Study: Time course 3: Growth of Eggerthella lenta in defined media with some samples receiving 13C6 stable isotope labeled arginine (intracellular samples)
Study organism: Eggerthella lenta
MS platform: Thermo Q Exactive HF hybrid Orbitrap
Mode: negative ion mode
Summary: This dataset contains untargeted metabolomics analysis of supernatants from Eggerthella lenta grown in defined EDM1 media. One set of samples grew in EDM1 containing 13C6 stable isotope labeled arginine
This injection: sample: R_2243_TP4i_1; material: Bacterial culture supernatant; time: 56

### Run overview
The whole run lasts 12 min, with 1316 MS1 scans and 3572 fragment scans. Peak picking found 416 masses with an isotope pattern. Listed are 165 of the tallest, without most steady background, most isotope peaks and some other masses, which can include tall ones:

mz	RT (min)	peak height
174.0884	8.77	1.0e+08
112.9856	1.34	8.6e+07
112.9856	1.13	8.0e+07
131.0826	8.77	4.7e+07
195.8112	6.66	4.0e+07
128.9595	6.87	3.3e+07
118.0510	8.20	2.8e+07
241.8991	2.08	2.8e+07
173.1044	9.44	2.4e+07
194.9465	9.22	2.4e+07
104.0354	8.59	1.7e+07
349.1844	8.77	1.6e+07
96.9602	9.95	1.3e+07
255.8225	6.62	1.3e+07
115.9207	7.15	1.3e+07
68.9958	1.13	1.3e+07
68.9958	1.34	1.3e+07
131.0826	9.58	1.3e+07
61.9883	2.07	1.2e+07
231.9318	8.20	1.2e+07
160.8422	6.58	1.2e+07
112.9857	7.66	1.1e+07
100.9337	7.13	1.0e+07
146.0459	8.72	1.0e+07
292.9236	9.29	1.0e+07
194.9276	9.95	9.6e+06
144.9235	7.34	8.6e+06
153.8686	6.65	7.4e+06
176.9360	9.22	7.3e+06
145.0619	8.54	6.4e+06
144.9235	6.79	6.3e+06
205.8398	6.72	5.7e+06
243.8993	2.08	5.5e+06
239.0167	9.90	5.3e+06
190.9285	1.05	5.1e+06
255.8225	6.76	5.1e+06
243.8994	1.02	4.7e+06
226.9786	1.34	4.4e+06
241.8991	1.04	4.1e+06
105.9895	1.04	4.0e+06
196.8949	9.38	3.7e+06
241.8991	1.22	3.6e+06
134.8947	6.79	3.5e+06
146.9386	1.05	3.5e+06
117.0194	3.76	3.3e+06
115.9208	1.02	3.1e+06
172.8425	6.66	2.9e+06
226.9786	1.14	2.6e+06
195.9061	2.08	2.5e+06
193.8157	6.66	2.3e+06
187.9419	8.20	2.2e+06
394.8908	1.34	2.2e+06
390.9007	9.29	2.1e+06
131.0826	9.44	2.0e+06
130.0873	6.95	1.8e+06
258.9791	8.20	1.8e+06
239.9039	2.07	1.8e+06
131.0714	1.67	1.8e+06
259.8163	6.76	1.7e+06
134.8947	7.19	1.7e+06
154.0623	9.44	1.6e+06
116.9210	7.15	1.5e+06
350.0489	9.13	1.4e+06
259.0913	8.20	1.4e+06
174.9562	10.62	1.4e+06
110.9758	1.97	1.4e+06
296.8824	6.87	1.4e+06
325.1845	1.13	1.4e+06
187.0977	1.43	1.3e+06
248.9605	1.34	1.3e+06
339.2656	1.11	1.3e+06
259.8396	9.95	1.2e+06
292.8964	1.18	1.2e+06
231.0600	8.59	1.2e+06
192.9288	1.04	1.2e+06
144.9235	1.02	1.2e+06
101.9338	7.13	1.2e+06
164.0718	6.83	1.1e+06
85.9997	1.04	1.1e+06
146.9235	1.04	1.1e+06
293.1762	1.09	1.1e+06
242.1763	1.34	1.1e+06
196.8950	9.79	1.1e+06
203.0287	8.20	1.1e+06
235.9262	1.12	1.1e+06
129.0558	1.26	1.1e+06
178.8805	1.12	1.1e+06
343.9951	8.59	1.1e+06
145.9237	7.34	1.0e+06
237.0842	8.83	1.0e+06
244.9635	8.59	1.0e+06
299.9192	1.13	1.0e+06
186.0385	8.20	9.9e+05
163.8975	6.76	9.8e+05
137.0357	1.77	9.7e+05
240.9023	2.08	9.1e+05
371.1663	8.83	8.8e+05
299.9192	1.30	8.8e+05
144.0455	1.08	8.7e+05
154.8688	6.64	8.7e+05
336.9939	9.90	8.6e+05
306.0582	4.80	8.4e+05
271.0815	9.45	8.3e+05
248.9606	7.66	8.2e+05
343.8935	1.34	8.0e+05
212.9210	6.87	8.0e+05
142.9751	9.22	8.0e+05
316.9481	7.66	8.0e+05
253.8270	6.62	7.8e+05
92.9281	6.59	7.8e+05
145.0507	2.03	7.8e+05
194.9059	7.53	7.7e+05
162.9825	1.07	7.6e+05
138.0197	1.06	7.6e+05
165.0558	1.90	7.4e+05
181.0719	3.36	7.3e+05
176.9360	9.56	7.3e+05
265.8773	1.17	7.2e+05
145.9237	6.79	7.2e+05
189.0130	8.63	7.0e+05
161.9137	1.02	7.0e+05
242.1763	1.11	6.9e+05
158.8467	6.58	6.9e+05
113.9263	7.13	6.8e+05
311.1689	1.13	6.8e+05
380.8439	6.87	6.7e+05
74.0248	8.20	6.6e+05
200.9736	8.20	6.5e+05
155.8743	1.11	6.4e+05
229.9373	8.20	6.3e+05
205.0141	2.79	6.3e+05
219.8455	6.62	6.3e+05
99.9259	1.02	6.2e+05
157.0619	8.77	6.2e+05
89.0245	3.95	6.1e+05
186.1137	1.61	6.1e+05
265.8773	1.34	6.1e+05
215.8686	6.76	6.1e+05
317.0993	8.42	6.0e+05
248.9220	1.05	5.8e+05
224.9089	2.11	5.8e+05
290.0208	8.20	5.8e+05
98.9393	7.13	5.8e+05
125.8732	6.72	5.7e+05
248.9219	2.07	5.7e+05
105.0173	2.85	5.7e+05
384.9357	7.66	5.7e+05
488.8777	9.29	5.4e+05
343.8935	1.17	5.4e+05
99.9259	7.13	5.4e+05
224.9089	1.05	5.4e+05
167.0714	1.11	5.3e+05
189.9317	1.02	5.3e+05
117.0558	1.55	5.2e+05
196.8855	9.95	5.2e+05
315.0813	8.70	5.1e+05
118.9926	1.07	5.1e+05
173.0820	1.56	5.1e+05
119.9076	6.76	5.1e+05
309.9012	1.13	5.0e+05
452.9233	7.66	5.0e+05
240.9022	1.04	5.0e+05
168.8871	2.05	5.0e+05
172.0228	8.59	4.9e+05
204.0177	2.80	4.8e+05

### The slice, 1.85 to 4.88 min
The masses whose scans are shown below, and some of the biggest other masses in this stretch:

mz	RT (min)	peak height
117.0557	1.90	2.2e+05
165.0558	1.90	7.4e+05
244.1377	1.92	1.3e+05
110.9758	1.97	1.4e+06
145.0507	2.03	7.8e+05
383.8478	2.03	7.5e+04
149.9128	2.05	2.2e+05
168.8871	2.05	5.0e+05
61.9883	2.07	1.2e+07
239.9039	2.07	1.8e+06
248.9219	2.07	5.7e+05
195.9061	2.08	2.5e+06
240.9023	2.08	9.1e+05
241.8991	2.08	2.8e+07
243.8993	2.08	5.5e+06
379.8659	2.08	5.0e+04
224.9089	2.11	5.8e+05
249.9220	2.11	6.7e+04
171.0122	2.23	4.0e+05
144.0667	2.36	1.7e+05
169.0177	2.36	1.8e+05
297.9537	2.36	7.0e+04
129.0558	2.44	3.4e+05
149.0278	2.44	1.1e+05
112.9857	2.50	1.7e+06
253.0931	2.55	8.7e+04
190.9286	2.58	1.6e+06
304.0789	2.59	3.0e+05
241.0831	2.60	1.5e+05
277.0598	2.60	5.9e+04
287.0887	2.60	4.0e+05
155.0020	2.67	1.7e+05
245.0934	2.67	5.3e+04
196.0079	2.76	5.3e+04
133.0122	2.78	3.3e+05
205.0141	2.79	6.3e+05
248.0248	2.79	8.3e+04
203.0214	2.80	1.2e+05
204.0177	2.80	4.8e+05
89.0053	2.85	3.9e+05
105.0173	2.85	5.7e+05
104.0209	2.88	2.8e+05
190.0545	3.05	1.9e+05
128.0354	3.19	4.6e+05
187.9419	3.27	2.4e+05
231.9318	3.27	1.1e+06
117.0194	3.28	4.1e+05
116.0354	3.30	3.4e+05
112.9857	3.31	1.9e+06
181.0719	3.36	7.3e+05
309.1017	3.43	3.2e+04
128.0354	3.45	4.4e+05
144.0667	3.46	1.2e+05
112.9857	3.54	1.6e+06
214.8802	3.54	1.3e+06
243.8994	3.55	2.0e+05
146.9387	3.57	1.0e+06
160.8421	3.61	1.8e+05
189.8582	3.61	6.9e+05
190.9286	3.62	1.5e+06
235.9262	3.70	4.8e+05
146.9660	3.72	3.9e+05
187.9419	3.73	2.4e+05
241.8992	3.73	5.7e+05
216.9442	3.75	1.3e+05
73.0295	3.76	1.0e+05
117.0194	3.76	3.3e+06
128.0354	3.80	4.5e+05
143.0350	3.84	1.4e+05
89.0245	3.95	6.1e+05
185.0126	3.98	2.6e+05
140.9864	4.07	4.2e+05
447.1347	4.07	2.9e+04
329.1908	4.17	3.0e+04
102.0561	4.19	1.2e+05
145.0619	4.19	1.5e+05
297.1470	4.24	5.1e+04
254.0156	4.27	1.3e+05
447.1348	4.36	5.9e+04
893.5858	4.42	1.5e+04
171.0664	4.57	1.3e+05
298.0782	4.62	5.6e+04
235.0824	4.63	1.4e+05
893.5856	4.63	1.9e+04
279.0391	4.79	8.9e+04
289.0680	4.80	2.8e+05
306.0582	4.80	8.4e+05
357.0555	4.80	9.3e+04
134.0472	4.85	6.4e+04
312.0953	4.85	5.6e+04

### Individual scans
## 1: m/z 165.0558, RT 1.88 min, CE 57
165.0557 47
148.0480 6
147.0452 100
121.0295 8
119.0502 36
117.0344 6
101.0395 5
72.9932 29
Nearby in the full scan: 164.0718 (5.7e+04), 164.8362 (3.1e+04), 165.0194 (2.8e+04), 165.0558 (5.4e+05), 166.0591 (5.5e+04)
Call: Ion formula C9H9O3-; adduct and structure open. Estimated probability 1.00.
Peaks:
- m/z 72.9932 C2HO3-
- m/z 101.0395 C8H5-
- m/z 117.0344 C8H5O-
- m/z 119.0502 C8H7O-
- m/z 121.0295 C7H5O2-
- m/z 147.0452 C9H7O2-
- m/z 165.0557 C9H9O3- (precursor)

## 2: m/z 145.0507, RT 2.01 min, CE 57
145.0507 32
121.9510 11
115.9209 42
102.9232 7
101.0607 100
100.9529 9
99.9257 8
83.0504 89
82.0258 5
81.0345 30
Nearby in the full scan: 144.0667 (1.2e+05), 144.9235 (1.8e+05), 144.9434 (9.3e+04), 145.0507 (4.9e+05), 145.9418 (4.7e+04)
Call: Ion formula C6H9O4-; adduct and structure open. Estimated probability 1.00. Class: Fatty Acyls.
Peaks:
- m/z 81.0345 C5H5O-
- m/z 83.0504 C5H7O-
- m/z 101.0607 C5H9O2-
- m/z 145.0507 C6H9O4- (precursor)

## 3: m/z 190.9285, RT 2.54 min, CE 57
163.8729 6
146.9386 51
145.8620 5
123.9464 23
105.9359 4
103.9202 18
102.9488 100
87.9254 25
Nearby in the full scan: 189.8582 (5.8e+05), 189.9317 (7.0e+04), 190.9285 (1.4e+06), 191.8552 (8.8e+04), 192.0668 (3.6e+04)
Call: Likely inorganic or metal-containing ion. Estimated probability 0.80.

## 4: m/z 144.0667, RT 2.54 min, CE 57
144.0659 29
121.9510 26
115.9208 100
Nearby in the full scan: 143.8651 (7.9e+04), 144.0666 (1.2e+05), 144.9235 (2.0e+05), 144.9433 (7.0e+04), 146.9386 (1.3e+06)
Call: Ion formula C6H10NO3-; adduct and structure open. A better scan would help confirm this.

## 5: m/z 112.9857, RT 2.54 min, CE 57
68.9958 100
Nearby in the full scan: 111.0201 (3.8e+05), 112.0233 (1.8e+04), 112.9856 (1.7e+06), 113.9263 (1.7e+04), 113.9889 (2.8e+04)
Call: Tentatively Trifluoroacetic acid, O=C(O)C(F)(F)F or a related isomer (C2HF3O2, [M-H]-). Estimated probability 0.51. Class: Carboxylic acids and derivatives.
Possible structures for C2HF3O2 [M-H]- (probability):
- Trifluoroacetic acid, O=C(O)C(F)(F)F, p=0.48
- other, p=0.52
Peaks:
- m/z 68.9958 CF3-

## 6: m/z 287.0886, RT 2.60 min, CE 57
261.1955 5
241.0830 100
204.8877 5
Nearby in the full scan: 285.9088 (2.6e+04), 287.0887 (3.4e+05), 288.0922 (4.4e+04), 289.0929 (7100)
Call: Ion formula C11H15N2O7-; adduct and structure open. Estimated probability 0.96.
Peaks:
- m/z 241.0830 C10H13N2O5-

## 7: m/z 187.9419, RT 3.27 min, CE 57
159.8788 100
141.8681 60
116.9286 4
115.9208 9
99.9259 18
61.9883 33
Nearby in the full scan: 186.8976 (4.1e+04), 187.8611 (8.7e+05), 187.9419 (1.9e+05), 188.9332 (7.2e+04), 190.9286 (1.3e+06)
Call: Likely inorganic or metal-containing ion. Estimated probability 0.80. The spectrum may be mixed.

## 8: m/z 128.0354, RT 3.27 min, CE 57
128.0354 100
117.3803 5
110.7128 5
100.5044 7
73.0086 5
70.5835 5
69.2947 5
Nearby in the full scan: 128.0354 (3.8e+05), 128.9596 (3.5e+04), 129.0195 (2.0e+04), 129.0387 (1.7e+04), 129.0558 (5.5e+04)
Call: Best ion formula, uncertain: C5H6NO3-. A better scan would help confirm this.

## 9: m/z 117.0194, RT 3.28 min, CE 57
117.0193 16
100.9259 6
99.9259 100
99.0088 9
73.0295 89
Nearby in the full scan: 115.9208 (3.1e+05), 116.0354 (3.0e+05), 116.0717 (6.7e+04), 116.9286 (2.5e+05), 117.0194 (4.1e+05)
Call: Likely Succinic acid, O=C(O)CCC(=O)O (C4H6O4, [M-H]-).

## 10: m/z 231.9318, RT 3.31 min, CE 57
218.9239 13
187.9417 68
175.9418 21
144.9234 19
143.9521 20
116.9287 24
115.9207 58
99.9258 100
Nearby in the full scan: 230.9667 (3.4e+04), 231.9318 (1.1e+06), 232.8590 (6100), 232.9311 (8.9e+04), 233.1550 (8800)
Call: Likely inorganic or metal-containing ion. Estimated probability 0.80.

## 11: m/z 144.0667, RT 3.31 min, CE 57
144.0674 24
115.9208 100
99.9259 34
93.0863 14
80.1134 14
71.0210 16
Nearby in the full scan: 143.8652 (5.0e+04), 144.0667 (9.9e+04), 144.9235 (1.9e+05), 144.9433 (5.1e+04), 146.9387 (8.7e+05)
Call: Best ion formula, uncertain: C6H10NO3-. A better scan would help confirm this. Some main peaks are unassigned, so the spectrum may be mixed.

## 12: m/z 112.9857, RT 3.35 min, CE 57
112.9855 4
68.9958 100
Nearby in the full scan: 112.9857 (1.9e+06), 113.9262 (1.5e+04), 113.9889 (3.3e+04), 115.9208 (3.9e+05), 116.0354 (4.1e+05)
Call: [M-H]- of C2HF3O2; best candidate, uncertain: Trifluoroacetic acid, O=C(O)C(F)(F)F. Estimated probability 0.65. Class: Carboxylic acids and derivatives. A better scan would help confirm this.
Possible structures for C2HF3O2 [M-H]- (probability):
- Trifluoroacetic acid, O=C(O)C(F)(F)F, p=0.65
- 2,2-difluoro-2-hydroxyacetyl fluoride, O=C(F)C(O)(F)F, p=0.03
- other, p=0.32
Peaks:
- m/z 68.9958 CF3-
- m/z 112.9855 C2F3O2- (precursor)

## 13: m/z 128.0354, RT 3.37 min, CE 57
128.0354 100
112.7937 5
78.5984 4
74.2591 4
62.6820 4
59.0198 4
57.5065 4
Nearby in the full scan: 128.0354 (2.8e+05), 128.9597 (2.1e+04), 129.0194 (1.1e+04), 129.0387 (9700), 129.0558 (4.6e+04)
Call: Best ion formula, uncertain: C5H6NO3-. A better scan would help confirm this.

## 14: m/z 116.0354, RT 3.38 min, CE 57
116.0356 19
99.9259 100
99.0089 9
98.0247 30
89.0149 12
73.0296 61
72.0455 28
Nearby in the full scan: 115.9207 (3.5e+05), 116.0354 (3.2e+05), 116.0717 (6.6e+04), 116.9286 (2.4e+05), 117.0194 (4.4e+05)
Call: Ion formula C4H6NO3-; adduct and structure open. Estimated probability 1.00. The spectrum may be mixed.
Peaks:
- m/z 72.0455 C3H6NO-
- m/z 73.0296 C3H5O2-
- m/z 98.0247 C4H4NO2-
- m/z 99.0089 C4H3O3-
- m/z 116.0356 C4H6NO3- (precursor)

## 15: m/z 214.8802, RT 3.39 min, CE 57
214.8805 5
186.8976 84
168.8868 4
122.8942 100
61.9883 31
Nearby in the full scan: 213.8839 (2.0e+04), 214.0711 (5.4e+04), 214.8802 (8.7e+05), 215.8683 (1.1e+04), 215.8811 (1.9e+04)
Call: Likely inorganic or metal-containing ion. Estimated probability 0.80.

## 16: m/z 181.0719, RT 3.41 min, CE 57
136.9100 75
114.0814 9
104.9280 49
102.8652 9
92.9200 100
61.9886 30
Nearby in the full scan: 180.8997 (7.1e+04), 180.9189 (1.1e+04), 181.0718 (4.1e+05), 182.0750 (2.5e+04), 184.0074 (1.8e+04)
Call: Best ion formula, uncertain: C6H13O6-. Some main peaks are unassigned, so the spectrum may be mixed.

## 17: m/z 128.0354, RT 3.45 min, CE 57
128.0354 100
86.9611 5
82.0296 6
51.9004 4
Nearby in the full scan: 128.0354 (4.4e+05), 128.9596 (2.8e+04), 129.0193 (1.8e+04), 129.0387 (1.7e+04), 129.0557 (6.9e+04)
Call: Ion formula C5H6NO3-; adduct and structure open.

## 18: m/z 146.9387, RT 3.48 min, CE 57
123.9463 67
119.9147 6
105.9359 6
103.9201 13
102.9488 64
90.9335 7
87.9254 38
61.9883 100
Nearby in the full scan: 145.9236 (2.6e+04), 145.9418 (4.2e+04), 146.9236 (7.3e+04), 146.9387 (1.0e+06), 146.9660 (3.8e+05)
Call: Likely inorganic or metal-containing ion. Estimated probability 0.80.

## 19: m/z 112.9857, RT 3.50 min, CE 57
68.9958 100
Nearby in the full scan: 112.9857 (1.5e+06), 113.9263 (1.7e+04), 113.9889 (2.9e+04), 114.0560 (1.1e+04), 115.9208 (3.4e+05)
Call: [M-H]- of C2HF3O2; best candidate, uncertain: Trifluoroacetic acid, O=C(O)C(F)(F)F. Estimated probability 0.65. Class: Carboxylic acids and derivatives. A better scan would help confirm this.
Possible structures for C2HF3O2 [M-H]- (probability):
- Trifluoroacetic acid, O=C(O)C(F)(F)F, p=0.65
- 2,2-difluoro-2-hydroxyacetyl fluoride, O=C(F)C(O)(F)F, p=0.03
- other, p=0.32
Peaks:
- m/z 68.9958 CF3-

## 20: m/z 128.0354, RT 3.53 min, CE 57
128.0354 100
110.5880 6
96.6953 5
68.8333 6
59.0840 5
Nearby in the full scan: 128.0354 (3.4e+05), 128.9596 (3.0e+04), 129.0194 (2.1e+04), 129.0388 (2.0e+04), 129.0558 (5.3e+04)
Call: Best ion formula, uncertain: C5H6NO3-. A better scan would help confirm this.

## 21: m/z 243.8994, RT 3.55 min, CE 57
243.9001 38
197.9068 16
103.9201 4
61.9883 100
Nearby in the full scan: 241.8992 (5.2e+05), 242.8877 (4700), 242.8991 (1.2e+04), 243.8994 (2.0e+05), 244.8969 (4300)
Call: Likely inorganic or metal-containing ion. A better scan would help confirm this. Estimated probability 0.78.

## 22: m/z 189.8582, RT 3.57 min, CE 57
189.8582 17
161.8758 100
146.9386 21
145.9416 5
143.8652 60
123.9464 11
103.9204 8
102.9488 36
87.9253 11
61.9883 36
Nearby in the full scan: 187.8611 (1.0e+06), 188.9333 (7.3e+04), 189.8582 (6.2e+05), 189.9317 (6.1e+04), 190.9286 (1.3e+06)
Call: Likely inorganic or metal-containing ion. Estimated probability 0.80.

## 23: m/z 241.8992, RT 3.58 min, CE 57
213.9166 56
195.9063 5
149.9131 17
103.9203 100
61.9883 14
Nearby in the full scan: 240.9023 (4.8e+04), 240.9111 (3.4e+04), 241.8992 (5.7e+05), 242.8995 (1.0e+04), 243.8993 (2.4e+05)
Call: Likely inorganic or metal-containing ion. Estimated probability 0.80.

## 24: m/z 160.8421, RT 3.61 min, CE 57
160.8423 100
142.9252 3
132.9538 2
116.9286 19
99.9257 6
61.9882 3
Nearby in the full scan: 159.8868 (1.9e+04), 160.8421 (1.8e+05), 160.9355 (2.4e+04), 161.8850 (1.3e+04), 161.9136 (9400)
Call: Likely inorganic or metal-containing ion. A better scan would help confirm this. Estimated probability 0.77.

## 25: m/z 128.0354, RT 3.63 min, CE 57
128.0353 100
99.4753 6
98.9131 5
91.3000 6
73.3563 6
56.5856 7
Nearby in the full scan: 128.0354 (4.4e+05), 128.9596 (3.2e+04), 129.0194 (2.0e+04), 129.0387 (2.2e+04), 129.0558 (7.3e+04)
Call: Best ion formula, uncertain: C5H6NO3-. A better scan would help confirm this.

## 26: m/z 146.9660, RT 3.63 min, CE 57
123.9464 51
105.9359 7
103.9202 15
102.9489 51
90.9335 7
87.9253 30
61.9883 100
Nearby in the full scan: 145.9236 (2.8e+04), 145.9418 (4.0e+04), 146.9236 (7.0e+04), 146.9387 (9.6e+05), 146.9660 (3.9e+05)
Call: Likely inorganic or metal-containing ion. Estimated probability 0.80. The spectrum may be mixed.

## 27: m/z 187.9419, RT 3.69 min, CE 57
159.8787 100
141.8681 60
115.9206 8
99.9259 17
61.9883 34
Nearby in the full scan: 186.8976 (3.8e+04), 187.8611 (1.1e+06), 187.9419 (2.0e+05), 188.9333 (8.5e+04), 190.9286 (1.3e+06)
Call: Likely inorganic or metal-containing ion. Estimated probability 0.80. The spectrum may be mixed.

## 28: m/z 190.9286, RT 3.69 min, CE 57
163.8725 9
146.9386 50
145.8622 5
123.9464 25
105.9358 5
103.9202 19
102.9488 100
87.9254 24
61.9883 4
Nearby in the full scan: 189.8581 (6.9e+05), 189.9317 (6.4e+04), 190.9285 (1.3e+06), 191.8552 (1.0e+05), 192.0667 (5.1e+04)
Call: Likely inorganic or metal-containing ion. Estimated probability 0.80.

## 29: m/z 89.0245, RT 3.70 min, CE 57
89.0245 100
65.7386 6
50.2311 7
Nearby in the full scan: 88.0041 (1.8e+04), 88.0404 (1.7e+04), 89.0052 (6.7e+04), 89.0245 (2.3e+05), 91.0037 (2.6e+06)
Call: Ion formula C3H5O3-; adduct and structure open. A better scan would help confirm this.

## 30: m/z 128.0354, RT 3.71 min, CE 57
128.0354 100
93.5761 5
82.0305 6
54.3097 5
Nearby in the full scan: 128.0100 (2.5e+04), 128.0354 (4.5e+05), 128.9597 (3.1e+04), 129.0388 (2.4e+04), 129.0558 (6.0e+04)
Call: Ion formula C5H6NO3-; adduct and structure open. A better scan would help confirm this.

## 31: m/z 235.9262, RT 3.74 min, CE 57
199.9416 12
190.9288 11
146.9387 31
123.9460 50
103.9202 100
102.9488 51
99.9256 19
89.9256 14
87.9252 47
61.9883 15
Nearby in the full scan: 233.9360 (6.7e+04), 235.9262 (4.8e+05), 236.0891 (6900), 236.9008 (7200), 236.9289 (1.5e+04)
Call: Likely inorganic or metal-containing ion. Estimated probability 0.80.

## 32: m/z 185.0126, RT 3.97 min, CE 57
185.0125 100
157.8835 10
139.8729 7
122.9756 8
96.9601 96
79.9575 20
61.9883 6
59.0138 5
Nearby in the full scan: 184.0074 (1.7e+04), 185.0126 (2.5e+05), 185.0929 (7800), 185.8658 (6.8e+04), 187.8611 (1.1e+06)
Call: Ion C4H9O6S-, likely [M-H]- of C4H10O6S; structure open. Estimated probability 0.99. Class: Organic sulfuric acids and derivatives.
Possible structures for C4H10O6S [M-H]- (probability):
- 2-(2-hydroxyethoxy)ethyl hydrogen sulfate, O=S(=O)(O)OCCOCCO (in silico), p=0.20
- other, p=0.80
Peaks:
- m/z 59.0138 C2H3O2-
- m/z 96.9601 HO4S-
- m/z 122.9756 C2H3O4S-
- m/z 185.0125 C4H9O6S- (precursor)

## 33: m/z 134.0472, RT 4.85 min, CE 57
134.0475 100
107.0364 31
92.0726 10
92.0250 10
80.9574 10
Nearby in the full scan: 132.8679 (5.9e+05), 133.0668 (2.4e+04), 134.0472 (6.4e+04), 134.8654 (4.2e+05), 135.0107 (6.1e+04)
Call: Ion formula C5H4N5-; adduct and structure open. Estimated probability 1.00.
Peaks:
- m/z 92.0250 C4H2N3-
- m/z 107.0364 C4H3N4-
- m/z 134.0475 C5H4N5- (precursor)

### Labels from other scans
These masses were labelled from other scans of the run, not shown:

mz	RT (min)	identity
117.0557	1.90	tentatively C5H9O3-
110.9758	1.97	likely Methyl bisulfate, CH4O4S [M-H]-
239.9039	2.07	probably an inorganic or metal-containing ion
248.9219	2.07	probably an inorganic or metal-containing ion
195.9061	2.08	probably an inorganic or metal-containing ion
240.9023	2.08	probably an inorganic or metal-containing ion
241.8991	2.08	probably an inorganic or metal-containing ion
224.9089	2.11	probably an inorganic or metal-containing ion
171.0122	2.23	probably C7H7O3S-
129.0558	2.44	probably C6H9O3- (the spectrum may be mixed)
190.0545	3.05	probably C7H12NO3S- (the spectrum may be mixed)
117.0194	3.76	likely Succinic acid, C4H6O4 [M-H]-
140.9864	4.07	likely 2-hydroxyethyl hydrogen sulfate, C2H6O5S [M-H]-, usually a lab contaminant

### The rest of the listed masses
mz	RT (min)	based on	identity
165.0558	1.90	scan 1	C9H9O3-
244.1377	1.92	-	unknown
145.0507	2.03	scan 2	C6H9O4-
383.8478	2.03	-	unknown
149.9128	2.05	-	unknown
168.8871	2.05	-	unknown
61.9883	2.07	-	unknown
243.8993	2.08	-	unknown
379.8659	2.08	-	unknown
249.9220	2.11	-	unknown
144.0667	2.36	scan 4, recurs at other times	probably C6H10NO3- (perhaps background, or a peak's tail)
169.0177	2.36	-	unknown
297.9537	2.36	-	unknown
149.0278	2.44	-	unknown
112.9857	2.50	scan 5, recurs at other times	tentatively Trifluoroacetic acid or an isomer, C2HF3O2 [M-H]-, usually a lab contaminant (perhaps background, or a peak's tail)
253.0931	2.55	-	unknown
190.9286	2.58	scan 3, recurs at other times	probably an inorganic or metal-containing ion (perhaps background, or a peak's tail)
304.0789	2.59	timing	probably [M+NO3]- of the molecule that gives 287.0887 (C10H14N2O5)
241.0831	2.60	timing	probably [M-H]- of the molecule that gives 287.0887 (C10H14N2O5)
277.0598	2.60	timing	probably [M+Cl]- of the molecule that gives 287.0887 (C10H14N2O5)
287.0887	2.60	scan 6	C11H15N2O7-, which with 241.0831, 277.0598 and 304.0789 fits [M+HCOO]- of C10H14N2O5
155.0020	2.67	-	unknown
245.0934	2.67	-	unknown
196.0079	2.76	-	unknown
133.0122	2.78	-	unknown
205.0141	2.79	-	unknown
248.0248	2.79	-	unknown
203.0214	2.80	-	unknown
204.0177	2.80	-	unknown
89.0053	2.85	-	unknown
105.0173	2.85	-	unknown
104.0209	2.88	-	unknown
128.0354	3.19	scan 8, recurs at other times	tentatively C5H6NO3- (perhaps background, or a peak's tail)
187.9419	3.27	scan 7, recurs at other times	probably an inorganic or metal-containing ion (perhaps background, or a peak's tail)
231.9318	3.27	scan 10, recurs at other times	probably an inorganic or metal-containing ion (perhaps background, or a peak's tail)
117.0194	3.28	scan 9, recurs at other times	likely Succinic acid, C4H6O4 [M-H]- (perhaps background, or a peak's tail)
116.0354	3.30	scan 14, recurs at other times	C4H6NO3- (the spectrum may be mixed) (perhaps background, or a peak's tail)
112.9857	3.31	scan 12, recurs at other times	tentatively Trifluoroacetic acid, C2HF3O2 [M-H]-, usually a lab contaminant (perhaps background, or a peak's tail)
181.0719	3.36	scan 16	tentatively C6H13O6- (the spectrum may be mixed)
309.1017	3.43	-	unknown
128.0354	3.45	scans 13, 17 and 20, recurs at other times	tentatively C5H6NO3- (perhaps background, or a peak's tail)
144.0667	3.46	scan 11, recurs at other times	tentatively C6H10NO3- (the spectrum may be mixed) (perhaps background, or a peak's tail)
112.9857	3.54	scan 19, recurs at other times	tentatively Trifluoroacetic acid, C2HF3O2 [M-H]-, usually a lab contaminant (perhaps background, or a peak's tail)
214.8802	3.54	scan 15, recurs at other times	probably an inorganic or metal-containing ion (perhaps background, or a peak's tail)
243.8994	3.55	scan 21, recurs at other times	probably an inorganic or metal-containing ion (perhaps background, or a peak's tail)
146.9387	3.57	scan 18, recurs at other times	probably an inorganic or metal-containing ion (perhaps background, or a peak's tail)
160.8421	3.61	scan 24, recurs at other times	probably an inorganic or metal-containing ion (perhaps background, or a peak's tail)
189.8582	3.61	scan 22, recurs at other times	probably an inorganic or metal-containing ion (perhaps background, or a peak's tail)
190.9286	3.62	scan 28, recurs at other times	probably an inorganic or metal-containing ion (perhaps background, or a peak's tail)
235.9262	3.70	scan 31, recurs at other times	probably an inorganic or metal-containing ion (perhaps background, or a peak's tail)
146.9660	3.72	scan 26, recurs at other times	probably an inorganic or metal-containing ion (perhaps background, or a peak's tail)
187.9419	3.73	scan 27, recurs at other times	probably an inorganic or metal-containing ion (perhaps background, or a peak's tail)
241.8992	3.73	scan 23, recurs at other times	probably an inorganic or metal-containing ion (perhaps background, or a peak's tail)
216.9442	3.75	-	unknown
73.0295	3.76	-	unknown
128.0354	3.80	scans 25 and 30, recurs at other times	tentatively C5H6NO3- (perhaps background, or a peak's tail)
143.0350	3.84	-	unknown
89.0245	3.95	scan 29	probably C3H5O3-
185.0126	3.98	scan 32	probably C4H10O6S [M-H]-
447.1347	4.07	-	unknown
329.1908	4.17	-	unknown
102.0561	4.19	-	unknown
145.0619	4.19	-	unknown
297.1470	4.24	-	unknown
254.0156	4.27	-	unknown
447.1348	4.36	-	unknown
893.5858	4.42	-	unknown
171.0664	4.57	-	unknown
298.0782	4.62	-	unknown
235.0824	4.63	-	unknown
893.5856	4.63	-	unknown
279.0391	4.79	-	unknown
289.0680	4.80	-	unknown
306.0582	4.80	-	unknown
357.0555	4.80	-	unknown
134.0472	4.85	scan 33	C5H4N5-
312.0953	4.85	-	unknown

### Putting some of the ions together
- At 2.60 min, 4 masses probably come from one molecule, C10H14N2O5: 287.0887 [M+HCOO]-, 241.0831 [M-H]-, 277.0598 [M+Cl]- and 304.0789 [M+NO3]-.